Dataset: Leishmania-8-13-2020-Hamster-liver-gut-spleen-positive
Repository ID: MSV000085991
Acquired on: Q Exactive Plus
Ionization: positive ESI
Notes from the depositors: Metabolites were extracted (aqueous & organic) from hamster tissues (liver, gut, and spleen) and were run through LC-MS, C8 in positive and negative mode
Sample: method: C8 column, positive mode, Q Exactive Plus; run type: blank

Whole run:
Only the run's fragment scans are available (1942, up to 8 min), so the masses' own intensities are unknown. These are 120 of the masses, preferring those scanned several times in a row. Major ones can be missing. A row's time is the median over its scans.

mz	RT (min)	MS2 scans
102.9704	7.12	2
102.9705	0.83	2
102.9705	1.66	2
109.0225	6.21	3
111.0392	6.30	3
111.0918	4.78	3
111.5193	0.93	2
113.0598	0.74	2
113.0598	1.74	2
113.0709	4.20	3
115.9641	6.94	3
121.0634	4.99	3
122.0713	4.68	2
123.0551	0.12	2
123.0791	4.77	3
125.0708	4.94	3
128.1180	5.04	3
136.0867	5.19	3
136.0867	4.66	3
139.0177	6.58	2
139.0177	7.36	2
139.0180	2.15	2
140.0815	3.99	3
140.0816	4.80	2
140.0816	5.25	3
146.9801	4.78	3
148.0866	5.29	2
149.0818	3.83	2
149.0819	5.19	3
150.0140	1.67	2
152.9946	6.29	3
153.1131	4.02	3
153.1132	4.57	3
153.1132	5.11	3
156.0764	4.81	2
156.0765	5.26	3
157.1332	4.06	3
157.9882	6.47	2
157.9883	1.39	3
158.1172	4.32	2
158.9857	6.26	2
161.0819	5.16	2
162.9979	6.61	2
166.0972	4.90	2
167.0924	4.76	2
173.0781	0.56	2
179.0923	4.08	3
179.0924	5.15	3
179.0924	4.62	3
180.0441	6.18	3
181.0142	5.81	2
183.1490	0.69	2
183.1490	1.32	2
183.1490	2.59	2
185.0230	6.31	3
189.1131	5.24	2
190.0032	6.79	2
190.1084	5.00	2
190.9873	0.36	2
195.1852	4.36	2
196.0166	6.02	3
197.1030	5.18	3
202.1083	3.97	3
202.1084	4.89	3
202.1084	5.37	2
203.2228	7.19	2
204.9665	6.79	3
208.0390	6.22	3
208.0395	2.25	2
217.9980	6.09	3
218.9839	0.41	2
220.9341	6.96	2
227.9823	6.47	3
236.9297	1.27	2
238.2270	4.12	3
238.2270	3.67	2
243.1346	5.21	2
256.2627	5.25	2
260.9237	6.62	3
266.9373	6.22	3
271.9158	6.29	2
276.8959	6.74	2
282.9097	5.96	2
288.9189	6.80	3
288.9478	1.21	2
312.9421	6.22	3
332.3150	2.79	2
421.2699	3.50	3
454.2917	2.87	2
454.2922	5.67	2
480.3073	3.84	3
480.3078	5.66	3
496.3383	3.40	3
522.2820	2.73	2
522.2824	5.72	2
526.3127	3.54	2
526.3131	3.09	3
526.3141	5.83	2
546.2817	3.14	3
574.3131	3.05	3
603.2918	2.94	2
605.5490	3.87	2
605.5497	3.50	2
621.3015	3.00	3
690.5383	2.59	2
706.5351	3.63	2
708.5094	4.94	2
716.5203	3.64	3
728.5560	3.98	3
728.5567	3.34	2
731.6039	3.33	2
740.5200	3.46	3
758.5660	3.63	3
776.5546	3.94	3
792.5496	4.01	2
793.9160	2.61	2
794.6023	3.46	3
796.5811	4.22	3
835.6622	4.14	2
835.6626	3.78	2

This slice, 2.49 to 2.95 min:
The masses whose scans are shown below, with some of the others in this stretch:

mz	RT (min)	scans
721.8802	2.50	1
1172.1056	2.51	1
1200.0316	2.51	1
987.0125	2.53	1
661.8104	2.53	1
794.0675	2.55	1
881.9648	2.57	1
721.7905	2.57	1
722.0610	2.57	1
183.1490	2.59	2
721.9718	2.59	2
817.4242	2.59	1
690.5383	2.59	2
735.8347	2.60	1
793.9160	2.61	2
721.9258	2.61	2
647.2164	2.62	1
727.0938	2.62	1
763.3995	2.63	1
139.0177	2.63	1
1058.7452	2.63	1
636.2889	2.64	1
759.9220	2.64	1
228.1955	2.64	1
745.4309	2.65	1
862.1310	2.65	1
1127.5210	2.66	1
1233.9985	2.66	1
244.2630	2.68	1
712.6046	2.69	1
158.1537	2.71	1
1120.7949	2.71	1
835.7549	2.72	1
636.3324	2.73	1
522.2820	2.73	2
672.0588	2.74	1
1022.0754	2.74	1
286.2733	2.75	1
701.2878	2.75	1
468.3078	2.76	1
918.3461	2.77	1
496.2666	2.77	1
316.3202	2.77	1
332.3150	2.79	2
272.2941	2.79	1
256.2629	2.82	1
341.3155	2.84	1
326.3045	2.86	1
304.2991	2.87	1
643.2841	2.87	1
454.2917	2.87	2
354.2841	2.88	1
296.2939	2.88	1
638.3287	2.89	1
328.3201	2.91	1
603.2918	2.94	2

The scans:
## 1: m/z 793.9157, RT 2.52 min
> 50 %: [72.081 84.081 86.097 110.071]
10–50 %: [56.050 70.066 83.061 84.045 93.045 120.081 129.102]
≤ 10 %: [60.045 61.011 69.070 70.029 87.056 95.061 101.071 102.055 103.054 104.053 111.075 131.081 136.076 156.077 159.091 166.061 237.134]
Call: Small ions: 159.091 C10H11N2+, 156.077 C6H10N3O2+, 120.081 C8H10N+, 110.071 C5H8N3+, 101.071 C4H9N2O+, 95.061 C5H7N2+, 93.045 C5H5N2+, 87.056 C3H7N2O+, 86.097 C5H12N+, 84.081 C5H10N+, 84.045 C4H6NO+, 83.061 C4H7N2+, 72.081 C4H10N+, 70.066 C4H8N+, 69.070 C5H9+, 60.045 C2H6NO+, 56.050 C3H6N+.

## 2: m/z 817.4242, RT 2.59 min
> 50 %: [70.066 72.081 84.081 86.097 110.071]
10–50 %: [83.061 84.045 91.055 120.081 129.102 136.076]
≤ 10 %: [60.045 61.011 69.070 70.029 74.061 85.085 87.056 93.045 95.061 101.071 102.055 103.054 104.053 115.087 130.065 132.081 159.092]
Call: Small ions: 159.092 C10H11N2+, 132.081 C9H10N+, 130.065 C9H8N+, 120.081 C8H10N+, 110.071 C5H8N3+, 103.054 C8H7+, 102.055 C4H8NO2+, 101.071 C4H9N2O+, 95.061 C5H7N2+, 93.045 C5H5N2+, 91.055 C7H7+, 87.056 C3H7N2O+, 86.097 C5H12N+, 84.081 C5H10N+, 84.045 C4H6NO+, 83.061 C4H7N2+, 74.061 C3H8NO+, 72.081 C4H10N+, 70.066 C4H8N+, 70.029 C3H4NO+, 69.070 C5H9+, 60.045 C2H6NO+.

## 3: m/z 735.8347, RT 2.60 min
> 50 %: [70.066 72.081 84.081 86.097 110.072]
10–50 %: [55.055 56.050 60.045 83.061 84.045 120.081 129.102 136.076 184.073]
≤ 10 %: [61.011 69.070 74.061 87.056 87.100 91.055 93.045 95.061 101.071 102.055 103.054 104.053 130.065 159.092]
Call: Small ions: 159.092 C10H11N2+, 130.065 C9H8N+, 120.081 C8H10N+, 110.072 C5H8N3+, 103.054 C8H7+, 102.055 C4H8NO2+, 101.071 C4H9N2O+, 95.061 C5H7N2+, 93.045 C5H5N2+, 91.055 C7H7+, 87.056 C3H7N2O+, 86.097 C5H12N+, 84.081 C5H10N+, 84.045 C4H6NO+, 83.061 C4H7N2+, 74.061 C3H8NO+, 72.081 C4H10N+, 70.066 C4H8N+, 69.070 C5H9+, 60.045 C2H6NO+, 56.050 C3H6N+, 55.055 C4H7+.

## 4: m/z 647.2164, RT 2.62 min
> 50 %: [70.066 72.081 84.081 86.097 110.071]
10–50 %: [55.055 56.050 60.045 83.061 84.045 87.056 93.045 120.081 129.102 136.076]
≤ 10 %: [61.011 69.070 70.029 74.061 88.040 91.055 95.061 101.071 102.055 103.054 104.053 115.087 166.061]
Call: Small ions: 120.081 C8H10N+, 115.087 C5H11N2O+, 110.071 C5H8N3+, 103.054 C8H7+, 102.055 C4H8NO2+, 93.045 C5H5N2+, 91.055 C7H7+, 87.056 C3H7N2O+, 86.097 C5H12N+, 84.081 C5H10N+, 84.045 C4H6NO+, 83.061 C4H7N2+, 74.061 C3H8NO+, 72.081 C4H10N+, 70.066 C4H8N+, 60.045 C2H6NO+, 56.050 C3H6N+, 55.055 C4H7+.

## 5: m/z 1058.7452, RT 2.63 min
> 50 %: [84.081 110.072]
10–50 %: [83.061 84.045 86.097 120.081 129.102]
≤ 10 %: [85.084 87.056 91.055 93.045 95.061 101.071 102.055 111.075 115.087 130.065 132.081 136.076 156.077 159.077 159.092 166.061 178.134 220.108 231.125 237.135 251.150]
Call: Small ions: 159.092 C10H11N2+, 156.077 C6H10N3O2+, 120.081 C8H10N+, 110.072 C5H8N3+, 95.061 C5H7N2+, 93.045 C5H5N2+, 86.097 C5H12N+, 84.081 C5H10N+, 84.045 C4H6NO+, 83.061 C4H7N2+.

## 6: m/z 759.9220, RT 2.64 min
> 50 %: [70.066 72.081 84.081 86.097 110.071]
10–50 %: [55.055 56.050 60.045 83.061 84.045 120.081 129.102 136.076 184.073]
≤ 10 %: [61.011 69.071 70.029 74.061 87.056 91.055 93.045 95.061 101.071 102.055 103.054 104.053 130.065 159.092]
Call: Small ions: 159.092 C10H11N2+, 130.065 C9H8N+, 120.081 C8H10N+, 110.071 C5H8N3+, 102.055 C4H8NO2+, 101.071 C4H9N2O+, 93.045 C5H5N2+, 91.055 C7H7+, 87.056 C3H7N2O+, 86.097 C5H12N+, 84.081 C5H10N+, 84.045 C4H6NO+, 83.061 C4H7N2+, 74.061 C3H8NO+, 72.081 C4H10N+, 70.066 C4H8N+, 69.071 C5H9+, 60.045 C2H6NO+, 56.050 C3H6N+, 55.055 C4H7+.

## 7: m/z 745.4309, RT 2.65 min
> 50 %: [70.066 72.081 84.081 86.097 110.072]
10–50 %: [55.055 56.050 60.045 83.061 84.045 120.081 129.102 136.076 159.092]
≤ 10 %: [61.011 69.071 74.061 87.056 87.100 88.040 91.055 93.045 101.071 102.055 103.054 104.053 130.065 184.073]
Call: Small ions: 159.092 C10H11N2+, 130.065 C9H8N+, 120.081 C8H10N+, 110.072 C5H8N3+, 103.054 C8H7+, 102.055 C4H8NO2+, 101.071 C4H9N2O+, 93.045 C5H5N2+, 91.055 C7H7+, 88.040 C3H6NO2+, 87.056 C3H7N2O+, 86.097 C5H12N+, 84.081 C5H10N+, 84.045 C4H6NO+, 83.061 C4H7N2+, 74.061 C3H8NO+, 72.081 C4H10N+, 70.066 C4H8N+, 69.071 C5H9+, 60.045 C2H6NO+, 56.050 C3H6N+, 55.055 C4H7+.

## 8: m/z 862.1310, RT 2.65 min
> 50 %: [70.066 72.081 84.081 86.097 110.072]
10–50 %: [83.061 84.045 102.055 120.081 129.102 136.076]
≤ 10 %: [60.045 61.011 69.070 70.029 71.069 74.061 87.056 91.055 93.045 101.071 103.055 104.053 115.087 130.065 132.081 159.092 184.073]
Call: Small ions: 159.092 C10H11N2+, 132.081 C9H10N+, 130.065 C9H8N+, 120.081 C8H10N+, 115.087 C5H11N2O+, 110.072 C5H8N3+, 102.055 C4H8NO2+, 101.071 C4H9N2O+, 93.045 C5H5N2+, 91.055 C7H7+, 87.056 C3H7N2O+, 86.097 C5H12N+, 84.081 C5H10N+, 84.045 C4H6NO+, 83.061 C4H7N2+, 74.061 C3H8NO+, 72.081 C4H10N+, 70.066 C4H8N+, 70.029 C3H4NO+, 69.070 C5H9+, 60.045 C2H6NO+.

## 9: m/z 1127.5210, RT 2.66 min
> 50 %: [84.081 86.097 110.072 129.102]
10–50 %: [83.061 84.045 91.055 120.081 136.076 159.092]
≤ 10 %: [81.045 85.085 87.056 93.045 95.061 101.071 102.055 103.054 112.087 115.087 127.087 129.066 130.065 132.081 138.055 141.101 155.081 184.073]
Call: Small ions: 159.092 C10H11N2+, 132.081 C9H10N+, 130.065 C9H8N+, 129.066 C5H9N2O2+, 120.081 C8H10N+, 115.087 C5H11N2O+, 112.087 C5H10N3+, 110.072 C5H8N3+, 103.054 C8H7+, 102.055 C4H8NO2+, 101.071 C4H9N2O+, 95.061 C5H7N2+, 93.045 C5H5N2+, 91.055 C7H7+, 87.056 C3H7N2O+, 86.097 C5H12N+, 84.081 C5H10N+, 84.045 C4H6NO+, 83.061 C4H7N2+, 81.045 C4H5N2+.

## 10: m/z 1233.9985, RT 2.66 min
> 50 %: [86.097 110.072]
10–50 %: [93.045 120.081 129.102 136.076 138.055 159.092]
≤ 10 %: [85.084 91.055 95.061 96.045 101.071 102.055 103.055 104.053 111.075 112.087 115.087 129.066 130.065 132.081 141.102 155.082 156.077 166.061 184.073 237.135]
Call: Small ions: 159.092 C10H11N2+, 132.081 C9H10N+, 130.065 C9H8N+, 129.066 C5H9N2O2+, 120.081 C8H10N+, 115.087 C5H11N2O+, 110.072 C5H8N3+, 103.055 C8H7+, 102.055 C4H8NO2+, 101.071 C4H9N2O+, 95.061 C5H7N2+, 93.045 C5H5N2+, 91.055 C7H7+, 86.097 C5H12N+.

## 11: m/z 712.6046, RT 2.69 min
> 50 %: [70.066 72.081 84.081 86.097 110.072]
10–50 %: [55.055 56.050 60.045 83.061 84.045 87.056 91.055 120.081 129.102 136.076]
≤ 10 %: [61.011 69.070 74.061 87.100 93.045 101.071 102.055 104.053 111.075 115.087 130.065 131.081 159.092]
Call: Small ions: 159.092 C10H11N2+, 131.081 C5H11N2O2+, 130.065 C9H8N+, 120.081 C8H10N+, 110.072 C5H8N3+, 102.055 C4H8NO2+, 101.071 C4H9N2O+, 93.045 C5H5N2+, 91.055 C7H7+, 87.056 C3H7N2O+, 86.097 C5H12N+, 84.081 C5H10N+, 84.045 C4H6NO+, 83.061 C4H7N2+, 74.061 C3H8NO+, 72.081 C4H10N+, 70.066 C4H8N+, 69.070 C5H9+, 60.045 C2H6NO+, 56.050 C3H6N+, 55.055 C4H7+.

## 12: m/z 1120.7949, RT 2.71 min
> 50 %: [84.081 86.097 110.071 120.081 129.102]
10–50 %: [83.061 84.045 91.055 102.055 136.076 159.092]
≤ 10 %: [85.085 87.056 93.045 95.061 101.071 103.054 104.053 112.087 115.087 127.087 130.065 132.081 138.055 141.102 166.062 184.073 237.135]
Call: Small ions: 159.092 C10H11N2+, 132.081 C9H10N+, 130.065 C9H8N+, 120.081 C8H10N+, 115.087 C5H11N2O+, 112.087 C5H10N3+, 110.071 C5H8N3+, 103.054 C8H7+, 102.055 C4H8NO2+, 101.071 C4H9N2O+, 95.061 C5H7N2+, 93.045 C5H5N2+, 91.055 C7H7+, 87.056 C3H7N2O+, 86.097 C5H12N+, 84.081 C5H10N+, 84.045 C4H6NO+, 83.061 C4H7N2+.

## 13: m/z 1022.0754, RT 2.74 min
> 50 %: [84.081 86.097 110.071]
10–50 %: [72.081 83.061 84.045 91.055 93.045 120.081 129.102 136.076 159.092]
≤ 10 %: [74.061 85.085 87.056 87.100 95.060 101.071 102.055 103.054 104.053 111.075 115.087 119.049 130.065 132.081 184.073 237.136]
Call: Small ions: 159.092 C10H11N2+, 132.081 C9H10N+, 130.065 C9H8N+, 120.081 C8H10N+, 115.087 C5H11N2O+, 110.071 C5H8N3+, 103.054 C8H7+, 102.055 C4H8NO2+, 101.071 C4H9N2O+, 93.045 C5H5N2+, 91.055 C7H7+, 87.056 C3H7N2O+, 86.097 C5H12N+, 84.081 C5H10N+, 84.045 C4H6NO+, 83.061 C4H7N2+, 74.061 C3H8NO+, 72.081 C4H10N+.

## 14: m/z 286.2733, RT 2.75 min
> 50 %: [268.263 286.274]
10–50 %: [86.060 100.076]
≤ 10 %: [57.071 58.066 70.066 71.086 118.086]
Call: Likely formula C17H35NO2 ([M+H]+, ion C17H36NO2+). Confidence 0.90.
Annotated peaks: 57.071: C4H9+; 58.066: C3H8N+; 71.086: C5H11+; 86.060: C4H8NO+; 100.076: C5H10NO+; 268.263: C17H34NO+ (H2O lost); 286.274: C17H36NO2+ precursor

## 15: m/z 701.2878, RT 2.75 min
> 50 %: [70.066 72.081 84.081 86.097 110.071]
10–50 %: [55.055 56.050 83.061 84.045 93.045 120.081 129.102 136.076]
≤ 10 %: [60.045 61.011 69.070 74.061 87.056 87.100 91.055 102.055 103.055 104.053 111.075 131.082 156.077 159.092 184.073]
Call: Small ions: 159.092 C10H11N2+, 131.082 C5H11N2O2+, 120.081 C8H10N+, 110.071 C5H8N3+, 103.055 C8H7+, 102.055 C4H8NO2+, 93.045 C5H5N2+, 91.055 C7H7+, 87.056 C3H7N2O+, 86.097 C5H12N+, 84.081 C5H10N+, 84.045 C4H6NO+, 83.061 C4H7N2+, 74.061 C3H8NO+, 72.081 C4H10N+, 70.066 C4H8N+, 69.070 C5H9+, 60.045 C2H6NO+, 56.050 C3H6N+, 55.055 C4H7+.

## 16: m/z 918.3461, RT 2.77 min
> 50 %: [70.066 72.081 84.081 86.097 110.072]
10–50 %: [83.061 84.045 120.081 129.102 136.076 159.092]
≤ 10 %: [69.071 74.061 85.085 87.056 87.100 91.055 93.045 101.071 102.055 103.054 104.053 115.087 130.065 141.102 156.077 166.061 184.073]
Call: Small ions: 159.092 C10H11N2+, 156.077 C6H10N3O2+, 130.065 C9H8N+, 120.081 C8H10N+, 115.087 C5H11N2O+, 110.072 C5H8N3+, 103.054 C8H7+, 102.055 C4H8NO2+, 101.071 C4H9N2O+, 93.045 C5H5N2+, 91.055 C7H7+, 87.056 C3H7N2O+, 86.097 C5H12N+, 84.081 C5H10N+, 84.045 C4H6NO+, 83.061 C4H7N2+, 74.061 C3H8NO+, 72.081 C4H10N+, 70.066 C4H8N+.

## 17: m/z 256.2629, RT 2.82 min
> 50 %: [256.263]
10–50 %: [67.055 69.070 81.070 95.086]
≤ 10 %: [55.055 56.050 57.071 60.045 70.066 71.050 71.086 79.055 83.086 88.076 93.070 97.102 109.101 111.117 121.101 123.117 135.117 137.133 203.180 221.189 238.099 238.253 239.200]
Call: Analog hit: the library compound | CCCCCCCCCCCCCC(=O)CN | [M+H]+ | delta +14.0157 | +CH2. So [M+H]+ of C16H33NO. Most simply one more CH2 (methylated form or homolog), position undetermined. The formula is firmer than the structure.
Annotated peaks: 55.055: C4H7+; 56.050: C3H6N+; 57.071: C4H9+; 60.045: C2H6NO+; 67.055: C5H7+; 69.070: C5H9+; 70.066: C4H8N+; 71.050: C4H7O+; 71.086: C5H11+; 79.055: C6H7+; 81.070: C6H9+; 83.086: C6H11+; 93.070: C7H9+; 95.086: C7H11+; 97.102: C7H13+; 109.101: C8H13+; 111.117: C8H15+; 123.117: C9H15+; 137.133: C10H17+; 238.253: C16H32N+ (H2O lost); 256.263: C16H34NO+ precursor

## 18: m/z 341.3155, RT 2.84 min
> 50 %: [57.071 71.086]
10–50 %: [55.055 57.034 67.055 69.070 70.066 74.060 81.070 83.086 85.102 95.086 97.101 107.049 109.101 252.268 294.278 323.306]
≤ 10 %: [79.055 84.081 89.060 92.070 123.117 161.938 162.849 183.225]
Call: Best ion formula, uncertain: C20H41N2O2+. This ion alone may not settle the call. Confidence 0.89.
Annotated peaks: 55.055: C4H7+; 57.034: C3H5O+; 57.071: C4H9+; 67.055: C5H7+; 69.070: C5H9+; 70.066: C4H8N+; 71.086: C5H11+; 74.060: C3H8NO+; 79.055: C6H7+; 81.070: C6H9+; 83.086: C6H11+; 84.081: C5H10N+; 85.102: C6H13+; 92.070: C3H10NO2+; 95.086: C7H11+; 97.101: C7H13+; 107.049: C7H7O+; 109.101: C8H13+; 123.117: C9H15+; 252.268: C17H34N+ (C3H7NO2 lost); 323.306: C20H39N2O+ (H2O lost)

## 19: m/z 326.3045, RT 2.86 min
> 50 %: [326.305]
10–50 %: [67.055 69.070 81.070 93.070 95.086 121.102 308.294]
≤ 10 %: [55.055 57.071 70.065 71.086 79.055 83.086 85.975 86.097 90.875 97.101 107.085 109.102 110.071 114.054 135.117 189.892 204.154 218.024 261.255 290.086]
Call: Ion formula C20H40NO2+; adduct and structure open. Confidence 0.99.
Annotated peaks: 55.055: C4H7+; 57.071: C4H9+; 67.055: C5H7+; 69.070: C5H9+; 70.065: C4H8N+; 71.086: C5H11+; 79.055: C6H7+; 81.070: C6H9+; 83.086: C6H11+; 86.097: C5H12N+; 93.070: C7H9+; 95.086: C7H11+; 97.101: C7H13+; 107.085: C8H11+; 109.102: C8H13+; 121.102: C9H13+; 135.117: C10H15+; 308.294: C20H38NO+ (H2O lost); 326.305: C20H40NO2+ precursor

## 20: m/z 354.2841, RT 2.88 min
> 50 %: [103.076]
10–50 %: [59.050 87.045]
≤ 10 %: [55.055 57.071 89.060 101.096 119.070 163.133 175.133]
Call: Likely formula C17H36O6 ([M+NH4]+, ion C17H40NO6+). Confidence 0.95. Class: Organooxygen compounds.
Annotated peaks: 57.071: C4H9+; 59.050: C3H7O+; 87.045: C4H7O2+; 103.076: C5H11O2+
Structure candidates for C17H36O6 [M+NH4]+, most likely first: CCCCOCCOCCOCOCCOCCOCCCC (0.42); none of these (0.58)

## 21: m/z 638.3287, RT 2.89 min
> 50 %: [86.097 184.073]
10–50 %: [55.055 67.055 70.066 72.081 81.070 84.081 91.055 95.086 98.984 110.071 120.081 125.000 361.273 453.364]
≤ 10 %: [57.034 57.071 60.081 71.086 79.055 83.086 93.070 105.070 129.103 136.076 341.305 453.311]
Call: Small ions: 120.081 C8H10N+, 110.071 C5H8N3+, 105.070 C8H9+, 95.086 C7H11+, 93.070 C7H9+, 91.055 C7H7+, 86.097 C5H12N+, 84.081 C5H10N+, 83.086 C6H11+, 81.070 C6H9+, 79.055 C6H7+, 72.081 C4H10N+, 71.086 C5H11+, 70.066 C4H8N+, 67.055 C5H7+, 60.081 C3H10N+, 57.071 C4H9+, 57.034 C3H5O+, 55.055 C4H7+.

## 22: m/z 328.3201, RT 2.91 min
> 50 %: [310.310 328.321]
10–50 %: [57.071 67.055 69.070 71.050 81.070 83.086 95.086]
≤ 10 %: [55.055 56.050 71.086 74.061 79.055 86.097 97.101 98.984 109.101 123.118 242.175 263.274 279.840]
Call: Ion formula C20H42NO2+; adduct and structure open. Confidence 0.99.
Annotated peaks: 55.055: C4H7+; 56.050: C3H6N+; 57.071: C4H9+; 67.055: C5H7+; 69.070: C5H9+; 71.050: C4H7O+; 71.086: C5H11+; 74.061: C3H8NO+; 79.055: C6H7+; 81.070: C6H9+; 83.086: C6H11+; 86.097: C5H12N+; 95.086: C7H11+; 97.101: C7H13+; 109.101: C8H13+; 123.118: C9H15+; 263.274: C19H35+; 310.310: C20H40NO+ (H2O lost); 328.321: C20H42NO2+ precursor
Structure candidates for C20H41NO2 [M+H]+, most likely first: 6-(13-hydroxytetradecyl)-2-methylpiperidin-3-ol, CC(O)CCCCCCCCCCCCC1CCC(O)C(C)N1 (0.20); none of these (0.80)

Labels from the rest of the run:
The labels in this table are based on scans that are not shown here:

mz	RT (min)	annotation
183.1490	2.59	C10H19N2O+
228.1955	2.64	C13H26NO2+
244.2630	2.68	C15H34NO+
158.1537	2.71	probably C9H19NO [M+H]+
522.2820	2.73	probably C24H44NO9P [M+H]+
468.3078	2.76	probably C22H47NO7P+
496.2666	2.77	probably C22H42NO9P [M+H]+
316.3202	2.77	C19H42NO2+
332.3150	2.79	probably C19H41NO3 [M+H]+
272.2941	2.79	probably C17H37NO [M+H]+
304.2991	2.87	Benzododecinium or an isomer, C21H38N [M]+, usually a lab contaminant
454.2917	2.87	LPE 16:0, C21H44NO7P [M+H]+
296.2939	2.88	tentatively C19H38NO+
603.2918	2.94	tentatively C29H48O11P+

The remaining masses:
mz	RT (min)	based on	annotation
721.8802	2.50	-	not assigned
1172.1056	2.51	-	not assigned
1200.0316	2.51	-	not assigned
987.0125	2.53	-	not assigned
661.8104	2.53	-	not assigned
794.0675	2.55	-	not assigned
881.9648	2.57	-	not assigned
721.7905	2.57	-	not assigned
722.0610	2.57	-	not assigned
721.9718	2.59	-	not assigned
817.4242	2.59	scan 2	not assigned
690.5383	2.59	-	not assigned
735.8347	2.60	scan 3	not assigned
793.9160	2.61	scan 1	not assigned
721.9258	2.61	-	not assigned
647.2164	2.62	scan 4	not assigned
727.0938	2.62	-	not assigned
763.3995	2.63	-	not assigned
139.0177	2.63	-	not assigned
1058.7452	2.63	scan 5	not assigned
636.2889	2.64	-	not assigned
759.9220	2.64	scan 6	not assigned
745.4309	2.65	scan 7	not assigned
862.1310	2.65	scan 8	not assigned
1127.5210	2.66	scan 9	not assigned
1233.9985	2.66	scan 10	not assigned
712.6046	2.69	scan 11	not assigned
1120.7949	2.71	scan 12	not assigned
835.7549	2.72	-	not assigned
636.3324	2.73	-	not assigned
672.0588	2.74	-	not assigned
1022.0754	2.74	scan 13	not assigned
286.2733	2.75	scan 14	probably C17H35NO2 [M+H]+
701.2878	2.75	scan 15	not assigned
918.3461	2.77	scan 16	not assigned
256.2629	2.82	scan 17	probably C16H33NO [M+H]+
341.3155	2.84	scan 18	tentatively C20H41N2O2+
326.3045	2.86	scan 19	C20H40NO2+
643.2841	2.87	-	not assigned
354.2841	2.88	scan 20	probably C17H36O6 [M+NH4]+
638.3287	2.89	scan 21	not assigned
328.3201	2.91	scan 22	C20H42NO2+